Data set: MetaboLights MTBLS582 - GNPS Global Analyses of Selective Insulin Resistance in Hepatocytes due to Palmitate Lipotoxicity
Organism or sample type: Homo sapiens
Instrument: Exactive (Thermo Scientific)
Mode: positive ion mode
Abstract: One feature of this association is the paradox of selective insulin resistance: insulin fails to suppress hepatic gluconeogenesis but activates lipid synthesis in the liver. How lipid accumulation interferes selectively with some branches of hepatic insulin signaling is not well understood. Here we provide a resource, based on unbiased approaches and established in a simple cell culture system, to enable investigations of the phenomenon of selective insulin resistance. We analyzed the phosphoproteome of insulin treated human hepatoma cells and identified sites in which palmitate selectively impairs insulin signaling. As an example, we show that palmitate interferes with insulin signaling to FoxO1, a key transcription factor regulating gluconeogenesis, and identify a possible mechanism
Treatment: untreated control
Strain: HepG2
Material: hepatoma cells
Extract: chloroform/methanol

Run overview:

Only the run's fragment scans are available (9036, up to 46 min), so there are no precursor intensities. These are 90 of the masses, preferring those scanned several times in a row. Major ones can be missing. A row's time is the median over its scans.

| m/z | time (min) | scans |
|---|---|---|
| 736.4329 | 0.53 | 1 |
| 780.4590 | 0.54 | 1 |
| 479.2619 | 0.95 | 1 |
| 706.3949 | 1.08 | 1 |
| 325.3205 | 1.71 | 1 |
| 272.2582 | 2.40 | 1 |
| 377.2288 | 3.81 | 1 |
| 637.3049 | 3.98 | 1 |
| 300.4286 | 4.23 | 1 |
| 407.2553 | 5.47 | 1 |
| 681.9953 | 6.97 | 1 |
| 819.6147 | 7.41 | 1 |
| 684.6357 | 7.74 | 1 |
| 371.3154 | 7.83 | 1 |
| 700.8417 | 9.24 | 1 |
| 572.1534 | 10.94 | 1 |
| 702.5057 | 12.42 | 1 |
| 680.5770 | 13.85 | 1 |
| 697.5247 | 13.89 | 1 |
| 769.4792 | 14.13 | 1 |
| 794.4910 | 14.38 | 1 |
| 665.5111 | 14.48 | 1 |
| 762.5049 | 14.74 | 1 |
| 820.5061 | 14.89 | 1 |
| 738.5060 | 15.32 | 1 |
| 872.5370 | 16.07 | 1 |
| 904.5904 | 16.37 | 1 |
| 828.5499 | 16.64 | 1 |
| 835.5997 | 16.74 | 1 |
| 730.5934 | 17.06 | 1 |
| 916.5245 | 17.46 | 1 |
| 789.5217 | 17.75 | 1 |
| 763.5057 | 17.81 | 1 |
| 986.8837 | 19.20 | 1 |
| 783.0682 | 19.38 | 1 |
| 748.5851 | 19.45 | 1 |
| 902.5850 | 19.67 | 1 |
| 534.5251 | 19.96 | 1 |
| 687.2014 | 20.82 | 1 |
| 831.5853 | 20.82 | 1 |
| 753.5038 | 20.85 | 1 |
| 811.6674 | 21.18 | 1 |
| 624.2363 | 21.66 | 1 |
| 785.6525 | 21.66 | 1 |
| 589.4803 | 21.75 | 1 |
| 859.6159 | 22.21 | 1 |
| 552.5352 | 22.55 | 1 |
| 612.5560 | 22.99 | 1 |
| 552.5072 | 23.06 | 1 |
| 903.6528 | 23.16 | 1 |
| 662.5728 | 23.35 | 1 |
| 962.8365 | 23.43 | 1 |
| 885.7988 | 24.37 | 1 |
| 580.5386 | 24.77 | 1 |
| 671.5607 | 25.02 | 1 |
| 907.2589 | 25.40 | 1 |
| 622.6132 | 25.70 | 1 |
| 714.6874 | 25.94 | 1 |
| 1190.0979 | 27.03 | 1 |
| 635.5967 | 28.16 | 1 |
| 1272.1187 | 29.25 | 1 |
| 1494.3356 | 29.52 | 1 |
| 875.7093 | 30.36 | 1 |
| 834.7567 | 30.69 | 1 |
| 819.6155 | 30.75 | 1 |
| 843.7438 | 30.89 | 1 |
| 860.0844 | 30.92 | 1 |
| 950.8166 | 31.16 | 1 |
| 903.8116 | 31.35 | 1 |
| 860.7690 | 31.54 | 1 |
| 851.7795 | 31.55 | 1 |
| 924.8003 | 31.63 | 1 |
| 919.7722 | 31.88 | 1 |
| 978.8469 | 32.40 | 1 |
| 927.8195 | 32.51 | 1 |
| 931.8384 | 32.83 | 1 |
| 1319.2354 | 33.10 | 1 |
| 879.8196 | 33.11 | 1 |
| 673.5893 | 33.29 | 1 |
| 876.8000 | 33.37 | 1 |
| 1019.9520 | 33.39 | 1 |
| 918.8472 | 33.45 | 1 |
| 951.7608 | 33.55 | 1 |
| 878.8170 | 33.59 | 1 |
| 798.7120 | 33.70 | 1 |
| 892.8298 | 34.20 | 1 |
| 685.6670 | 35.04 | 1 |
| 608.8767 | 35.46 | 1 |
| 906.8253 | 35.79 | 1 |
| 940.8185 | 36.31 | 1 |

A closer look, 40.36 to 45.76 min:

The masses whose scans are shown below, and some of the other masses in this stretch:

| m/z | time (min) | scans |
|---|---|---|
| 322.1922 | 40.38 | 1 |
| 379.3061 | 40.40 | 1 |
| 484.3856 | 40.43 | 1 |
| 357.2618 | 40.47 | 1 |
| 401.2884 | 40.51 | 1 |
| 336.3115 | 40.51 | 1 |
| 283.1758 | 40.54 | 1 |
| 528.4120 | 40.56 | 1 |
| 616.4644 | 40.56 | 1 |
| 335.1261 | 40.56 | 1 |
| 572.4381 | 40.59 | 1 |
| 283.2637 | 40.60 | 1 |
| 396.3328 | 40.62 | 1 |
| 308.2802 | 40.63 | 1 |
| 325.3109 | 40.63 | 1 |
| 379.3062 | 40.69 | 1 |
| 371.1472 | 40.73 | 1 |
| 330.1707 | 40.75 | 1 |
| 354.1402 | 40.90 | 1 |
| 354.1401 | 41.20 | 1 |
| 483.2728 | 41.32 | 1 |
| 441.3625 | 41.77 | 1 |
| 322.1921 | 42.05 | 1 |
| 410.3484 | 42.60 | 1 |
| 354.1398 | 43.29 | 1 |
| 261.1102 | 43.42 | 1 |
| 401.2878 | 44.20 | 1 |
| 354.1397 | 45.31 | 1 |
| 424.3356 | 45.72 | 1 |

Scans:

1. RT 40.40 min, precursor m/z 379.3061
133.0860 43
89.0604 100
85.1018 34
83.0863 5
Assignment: Ion formula probably C20H43O6+. A better scan would help confirm this. Estimated probability 0.63.
Ranked candidates for C20H42O6 [M+H]+:
0.33 2-[2-[2-[2-(2-decoxyethoxy)ethoxy]ethoxy]ethoxy]ethanol, CCCCCCCCCCOCCOCCOCCOCCOCCO
0.03 CCCCCCC(C)CCOCCOCCOCCOCCOCCO
0.64 something else
Assigned peaks:
83.0863 = C6H11+
85.1018 = C6H13+
89.0604 = C4H9O2+
133.0860 = C6H13O3+

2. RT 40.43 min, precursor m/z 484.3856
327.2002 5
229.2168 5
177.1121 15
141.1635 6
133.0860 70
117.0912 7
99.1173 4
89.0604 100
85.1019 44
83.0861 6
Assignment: Tentatively CCCCCCCCCCOCCOCCOCCOCCOCCOCCOCCO or a related isomer (C24H50O8, [M+NH4]+). Estimated probability 0.53. Class: Organooxygen compounds.
Ranked candidates for C24H50O8 [M+NH4]+:
0.39 CCCCCCCCCCOCCOCCOCCOCCOCCOCCOCCO
0.61 something else
Assigned peaks:
83.0861 = C6H11+
85.1019 = C6H13+
89.0604 = C4H9O2+
117.0912 = C6H13O2+
133.0860 = C6H13O3+
141.1635 = C10H21+
177.1121 = C8H17O4+
229.2168 = C14H29O2+

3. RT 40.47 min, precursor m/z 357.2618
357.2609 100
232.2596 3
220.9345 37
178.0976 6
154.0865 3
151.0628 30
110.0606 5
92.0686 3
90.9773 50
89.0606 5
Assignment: Composition C18H38NaO5+; not identified further. This ion alone may not settle the call. Some main peaks are unassigned, so the spectrum may be mixed.

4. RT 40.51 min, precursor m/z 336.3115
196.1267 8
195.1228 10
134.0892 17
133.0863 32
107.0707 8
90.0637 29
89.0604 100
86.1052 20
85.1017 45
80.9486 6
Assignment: [M+NH4]+ of C18H38O4; probably Triethylene Glycol Monododecyl Ether, CCCCCCCCCCCCOCCOCCOCCO or a near isomer. Estimated probability 0.77.
Ranked candidates for C18H38O4 [M+NH4]+:
0.31 Triethylene Glycol Monododecyl Ether, CCCCCCCCCCCCOCCOCCOCCO
0.69 something else
Assigned peaks:
85.1017 = C6H13+
107.0707 = C4H11O3+

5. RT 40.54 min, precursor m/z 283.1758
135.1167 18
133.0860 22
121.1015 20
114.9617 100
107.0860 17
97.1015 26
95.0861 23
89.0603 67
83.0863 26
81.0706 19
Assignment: Ion formula probably C12H27O7+. Possibly formed in the source. Estimated probability 0.87.
Assigned peaks:
81.0706 = C6H9+
83.0863 = C6H11+
89.0603 = C4H9O2+
95.0861 = C7H11+
97.1015 = C7H13+
107.0860 = C8H11+
121.1015 = C9H13+
133.0860 = C6H13O3+
135.1167 = C10H15+

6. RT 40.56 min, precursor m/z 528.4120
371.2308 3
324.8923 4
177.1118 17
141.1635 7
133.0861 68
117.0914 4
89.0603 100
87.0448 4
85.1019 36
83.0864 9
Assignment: Tentatively CCCCCCCCCCOCCOCCOCCOCCOCCOCCOCCOCCO or a related isomer (C26H54O9, [M+NH4]+). Estimated probability 0.52. Class: Organooxygen compounds.
Ranked candidates for C26H54O9 [M+NH4]+:
0.29 CCCCCCCCCCOCCOCCOCCOCCOCCOCCOCCOCCO
0.08 CC(C)CCCCCCCOCCOCCOCCOCCOCCOCCOCCOCCO
0.04 CCCCCC(CCC)COCCOCCOCCOCCOCCOCCOCCOCCO
0.59 something else
Assigned peaks:
83.0864 = C6H11+
85.1019 = C6H13+
89.0603 = C4H9O2+
117.0914 = C6H13O2+
133.0861 = C6H13O3+
141.1635 = C10H21+
177.1118 = C8H17O4+

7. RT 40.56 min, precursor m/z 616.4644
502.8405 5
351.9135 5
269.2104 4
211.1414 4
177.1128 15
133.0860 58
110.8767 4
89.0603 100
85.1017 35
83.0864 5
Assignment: Tentatively CCCCCCCCCCOCCOCCOCCOCCOCCOCCOCCOCCOCCOCCO or a related isomer (C30H62O11, [M+NH4]+). Estimated probability 0.52. Class: Organooxygen compounds.
Ranked candidates for C30H62O11 [M+NH4]+:
0.36 CCCCCCCCCCOCCOCCOCCOCCOCCOCCOCCOCCOCCOCCO
0.64 something else
Assigned peaks:
83.0864 = C6H11+
85.1017 = C6H13+
89.0603 = C4H9O2+
133.0860 = C6H13O3+
177.1128 = C8H17O4+

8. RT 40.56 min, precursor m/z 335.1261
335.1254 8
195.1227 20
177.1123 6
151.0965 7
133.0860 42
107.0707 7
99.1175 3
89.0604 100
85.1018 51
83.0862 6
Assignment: Fragments with one fitting formula: 133.0860 C6H13O3+, 107.0707 C4H11O3+, 89.0604 C4H9O2+, 85.1018 C6H13+, 83.0862 C6H11+. Candidate ion formulas, none certain: C14H24O7P+ 0.13. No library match.

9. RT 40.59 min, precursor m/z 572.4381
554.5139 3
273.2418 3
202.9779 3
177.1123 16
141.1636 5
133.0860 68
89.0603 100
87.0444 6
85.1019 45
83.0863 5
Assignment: Tentatively CCCCCCCCCCOCCOCCOCCOCCOCCOCCOCCOCCOCCO or a related isomer (C28H58O10, [M+NH4]+). Estimated probability 0.52.
Ranked candidates for C28H58O10 [M+NH4]+:
0.32 CCCCCCCCCCOCCOCCOCCOCCOCCOCCOCCOCCOCCO
0.04 CC(C)CCCCCCCOCCOCCOCCOCCOCCOCCOCCOCCOCCO
0.64 something else
Assigned peaks:
83.0863 = C6H11+
85.1019 = C6H13+
87.0444 = C4H7O2+
89.0603 = C4H9O2+
133.0860 = C6H13O3+
141.1636 = C10H21+
177.1123 = C8H17O4+

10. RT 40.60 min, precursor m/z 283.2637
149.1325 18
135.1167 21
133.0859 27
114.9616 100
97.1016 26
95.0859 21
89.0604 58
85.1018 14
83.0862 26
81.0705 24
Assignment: Composition C18H35O2+; not identified further. Estimated probability 1.00.
Assigned peaks:
81.0705 = C6H9+
83.0862 = C6H11+
85.1018 = C6H13+
95.0859 = C7H11+
97.1016 = C7H13+
135.1167 = C10H15+
149.1325 = C11H17+

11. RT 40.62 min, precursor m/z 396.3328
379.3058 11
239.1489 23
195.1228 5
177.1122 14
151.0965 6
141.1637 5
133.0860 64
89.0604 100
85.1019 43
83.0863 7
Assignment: Tentatively 2-[2-[2-[2-(2-decoxyethoxy)ethoxy]ethoxy]ethoxy]ethanol, CCCCCCCCCCOCCOCCOCCOCCOCCO or a related isomer (C20H42O6, [M+NH4]+). Estimated probability 0.52. Class: Organooxygen compounds.
Ranked candidates for C20H42O6 [M+NH4]+:
0.32 2-[2-[2-[2-(2-decoxyethoxy)ethoxy]ethoxy]ethoxy]ethanol, CCCCCCCCCCOCCOCCOCCOCCOCCO
0.06 CCCCC(C)CCCCOCCOCCOCCOCCOCCO
0.05 CCCCCCC(C)CCOCCOCCOCCOCCOCCO
0.04 CC(C)CCCCCCCOCCOCCOCCOCCOCCO
0.04 CCCCCC(C)CCCOCCOCCOCCOCCOCCO
0.49 something else
Assigned peaks:
83.0863 = C6H11+
85.1019 = C6H13+
89.0604 = C4H9O2+
133.0860 = C6H13O3+
141.1637 = C10H21+
151.0965 = C6H15O4+
177.1122 = C8H17O4+
195.1228 = C8H19O5+
239.1489 = C10H23O6+
379.3058 = C20H43O6+ (loss of NH3)

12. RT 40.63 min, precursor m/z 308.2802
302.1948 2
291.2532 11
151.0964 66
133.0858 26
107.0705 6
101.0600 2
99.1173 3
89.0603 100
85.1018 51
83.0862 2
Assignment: Tentatively 2-[2-(2-decoxyethoxy)ethoxy]ethanol, CCCCCCCCCCOCCOCCOCCO or a related isomer (C16H34O4, [M+NH4]+). Estimated probability 0.52. Class: Organooxygen compounds.
Ranked candidates for C16H34O4 [M+NH4]+:
0.34 2-[2-(2-decoxyethoxy)ethoxy]ethanol, CCCCCCCCCCOCCOCCOCCO
0.11 2-[2-[2-(8-methylnonoxy)ethoxy]ethoxy]ethanol, CC(C)CCCCCCCOCCOCCOCCO
0.55 something else
Assigned peaks:
85.1018 = C6H13+
107.0705 = C4H11O3+
151.0964 = C6H15O4+
291.2532 = C16H35O4+ (loss of NH3)

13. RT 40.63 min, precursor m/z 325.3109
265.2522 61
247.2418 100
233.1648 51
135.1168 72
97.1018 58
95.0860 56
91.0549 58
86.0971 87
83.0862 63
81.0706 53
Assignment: Fragments with one fitting formula: 97.1018 C7H13+, 95.0860 C7H11+, 91.0549 C7H7+, 86.0971 C5H12N+, 83.0862 C6H11+, 81.0706 C6H9+. Formula: undetermined. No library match.

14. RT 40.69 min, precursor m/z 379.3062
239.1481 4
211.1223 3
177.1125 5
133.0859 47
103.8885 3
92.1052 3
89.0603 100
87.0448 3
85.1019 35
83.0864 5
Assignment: Tentatively 2-[2-[2-[2-(2-decoxyethoxy)ethoxy]ethoxy]ethoxy]ethanol, CCCCCCCCCCOCCOCCOCCOCCOCCO or a related isomer (C20H42O6, [M+H]+). Estimated probability 0.51. Class: Organooxygen compounds.
Ranked candidates for C20H42O6 [M+H]+:
0.42 2-[2-[2-[2-(2-decoxyethoxy)ethoxy]ethoxy]ethoxy]ethanol, CCCCCCCCCCOCCOCCOCCOCCOCCO
0.06 CCCCCCC(C)CCOCCOCCOCCOCCOCCO
0.52 something else
Assigned peaks:
83.0864 = C6H11+
85.1019 = C6H13+
89.0603 = C4H9O2+
133.0859 = C6H13O3+
177.1125 = C8H17O4+

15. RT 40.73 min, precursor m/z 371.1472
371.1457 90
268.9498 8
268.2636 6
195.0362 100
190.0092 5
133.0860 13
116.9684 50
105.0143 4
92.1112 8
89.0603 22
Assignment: Fragments with one fitting formula: 133.0860 C6H13O3+, 89.0603 C4H9O2+. Formula: undetermined. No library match.

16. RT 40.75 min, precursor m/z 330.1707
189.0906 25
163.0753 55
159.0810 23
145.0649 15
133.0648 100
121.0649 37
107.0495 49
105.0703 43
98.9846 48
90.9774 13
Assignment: Tentatively c1cc(OCC2CO2)ccc1Cc1ccc(OCC2CO2)cc1 or a related isomer (C19H20O4, [M+NH4]+). Estimated probability 0.57. Class: Benzene and substituted derivatives.
Ranked candidates for C19H20O4 [M+NH4]+:
0.18 c1cc(OCC2CO2)ccc1Cc1ccc(OCC2CO2)cc1
0.12 c1ccc(OCC2CO2)c(Cc2ccccc2OCC2CO2)c1
0.07 c1ccc(OCC2CO2)c(Cc2ccc(OCC3CO3)cc2)c1
0.63 something else
Assigned peaks:
105.0703 = C8H9+
107.0495 = C7H7O+
121.0649 = C8H9O+
133.0648 = C9H9O+
145.0649 = C10H9O+
159.0810 = C11H11O+
163.0753 = C10H11O2+

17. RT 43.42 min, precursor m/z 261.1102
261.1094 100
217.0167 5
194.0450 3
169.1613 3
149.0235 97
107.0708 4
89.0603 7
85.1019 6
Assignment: Ion formula probably C13H18NaO4+. A better scan would help confirm this. Estimated probability 0.66.
Assigned peaks:
85.1019 = C6H13+
89.0603 = C4H9O2+
149.0235 = C8H5O3+
261.1094 = C13H18NaO4+ (precursor)

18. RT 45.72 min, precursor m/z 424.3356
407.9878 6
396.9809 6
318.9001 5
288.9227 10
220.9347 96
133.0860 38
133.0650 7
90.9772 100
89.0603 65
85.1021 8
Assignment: Ion formula probably C22H47O7+. What was isolated is the M+1 isotope of that ion.

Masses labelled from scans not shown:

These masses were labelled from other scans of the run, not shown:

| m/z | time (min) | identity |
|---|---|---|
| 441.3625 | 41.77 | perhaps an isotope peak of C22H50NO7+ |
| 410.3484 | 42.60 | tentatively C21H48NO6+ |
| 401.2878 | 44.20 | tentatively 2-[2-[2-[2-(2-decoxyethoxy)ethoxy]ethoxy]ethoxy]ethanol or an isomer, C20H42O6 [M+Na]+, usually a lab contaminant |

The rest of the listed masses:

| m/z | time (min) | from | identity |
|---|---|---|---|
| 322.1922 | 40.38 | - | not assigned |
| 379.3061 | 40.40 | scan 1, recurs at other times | tentatively C20H43O6+ (perhaps background, or a peak's tail) |
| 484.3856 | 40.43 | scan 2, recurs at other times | tentatively CCCCCCCCCCOCCOCCOCCOCCOCCOCCOCCO or an isomer, C24H50O8 [M+NH4]+, usually a lab contaminant (perhaps background, or a peak's tail) |
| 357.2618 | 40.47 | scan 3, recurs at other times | probably C18H38NaO5+ (the spectrum may be mixed) (perhaps background, or a peak's tail) |
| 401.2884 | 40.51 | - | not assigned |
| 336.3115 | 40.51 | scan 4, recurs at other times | likely Triethylene Glycol Monododecyl Ether or an isomer, C18H38O4 [M+NH4]+, usually a lab contaminant (perhaps background, or a peak's tail) |
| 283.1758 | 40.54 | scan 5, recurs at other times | tentatively C12H27O7+ (perhaps background, or a peak's tail) |
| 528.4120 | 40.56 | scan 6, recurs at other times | tentatively CCCCCCCCCCOCCOCCOCCOCCOCCOCCOCCOCCO or an isomer, C26H54O9 [M+NH4]+, usually a lab contaminant (perhaps background, or a peak's tail) |
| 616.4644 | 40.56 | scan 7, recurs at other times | tentatively CCCCCCCCCCOCCOCCOCCOCCOCCOCCOCCOCCOCCOCCO or an isomer, C30H62O11 [M+NH4]+, usually a lab contaminant (perhaps background, or a peak's tail) |
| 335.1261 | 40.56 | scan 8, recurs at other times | not assigned (perhaps background, or a peak's tail) |
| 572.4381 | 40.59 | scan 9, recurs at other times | tentatively CCCCCCCCCCOCCOCCOCCOCCOCCOCCOCCOCCOCCO or an isomer, C28H58O10 [M+NH4]+, usually a lab contaminant (perhaps background, or a peak's tail) |
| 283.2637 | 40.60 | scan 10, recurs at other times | C18H35O2+ (perhaps background, or a peak's tail) |
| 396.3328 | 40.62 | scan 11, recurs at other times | tentatively 2-[2-[2-[2-(2-decoxyethoxy)ethoxy]ethoxy]ethoxy]ethanol or an isomer, C20H42O6 [M+NH4]+, usually a lab contaminant (perhaps background, or a peak's tail) |
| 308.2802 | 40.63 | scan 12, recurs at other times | tentatively 2-[2-(2-decoxyethoxy)ethoxy]ethanol or an isomer, C16H34O4 [M+NH4]+, usually a lab contaminant (perhaps background, or a peak's tail) |
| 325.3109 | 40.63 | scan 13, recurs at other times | not assigned (perhaps background, or a peak's tail) |
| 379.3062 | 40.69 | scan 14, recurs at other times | tentatively 2-[2-[2-[2-(2-decoxyethoxy)ethoxy]ethoxy]ethoxy]ethanol or an isomer, C20H42O6 [M+H]+, usually a lab contaminant (perhaps background, or a peak's tail) |
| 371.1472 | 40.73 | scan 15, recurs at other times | not assigned (perhaps background, or a peak's tail) |
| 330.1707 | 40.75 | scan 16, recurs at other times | tentatively c1cc(OCC2CO2)ccc1Cc1ccc(OCC2CO2)cc1 or an isomer, C19H20O4 [M+NH4]+, usually a lab contaminant (perhaps background, or a peak's tail) |
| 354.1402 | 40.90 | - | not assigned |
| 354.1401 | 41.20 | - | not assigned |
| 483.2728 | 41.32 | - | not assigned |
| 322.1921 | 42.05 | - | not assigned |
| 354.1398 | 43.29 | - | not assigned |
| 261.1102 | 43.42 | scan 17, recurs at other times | tentatively C13H18NaO4+ (perhaps background, or a peak's tail) |
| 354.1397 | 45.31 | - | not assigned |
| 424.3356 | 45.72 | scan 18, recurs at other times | perhaps an isotope peak of C22H47O7+ (perhaps background, or a peak's tail) |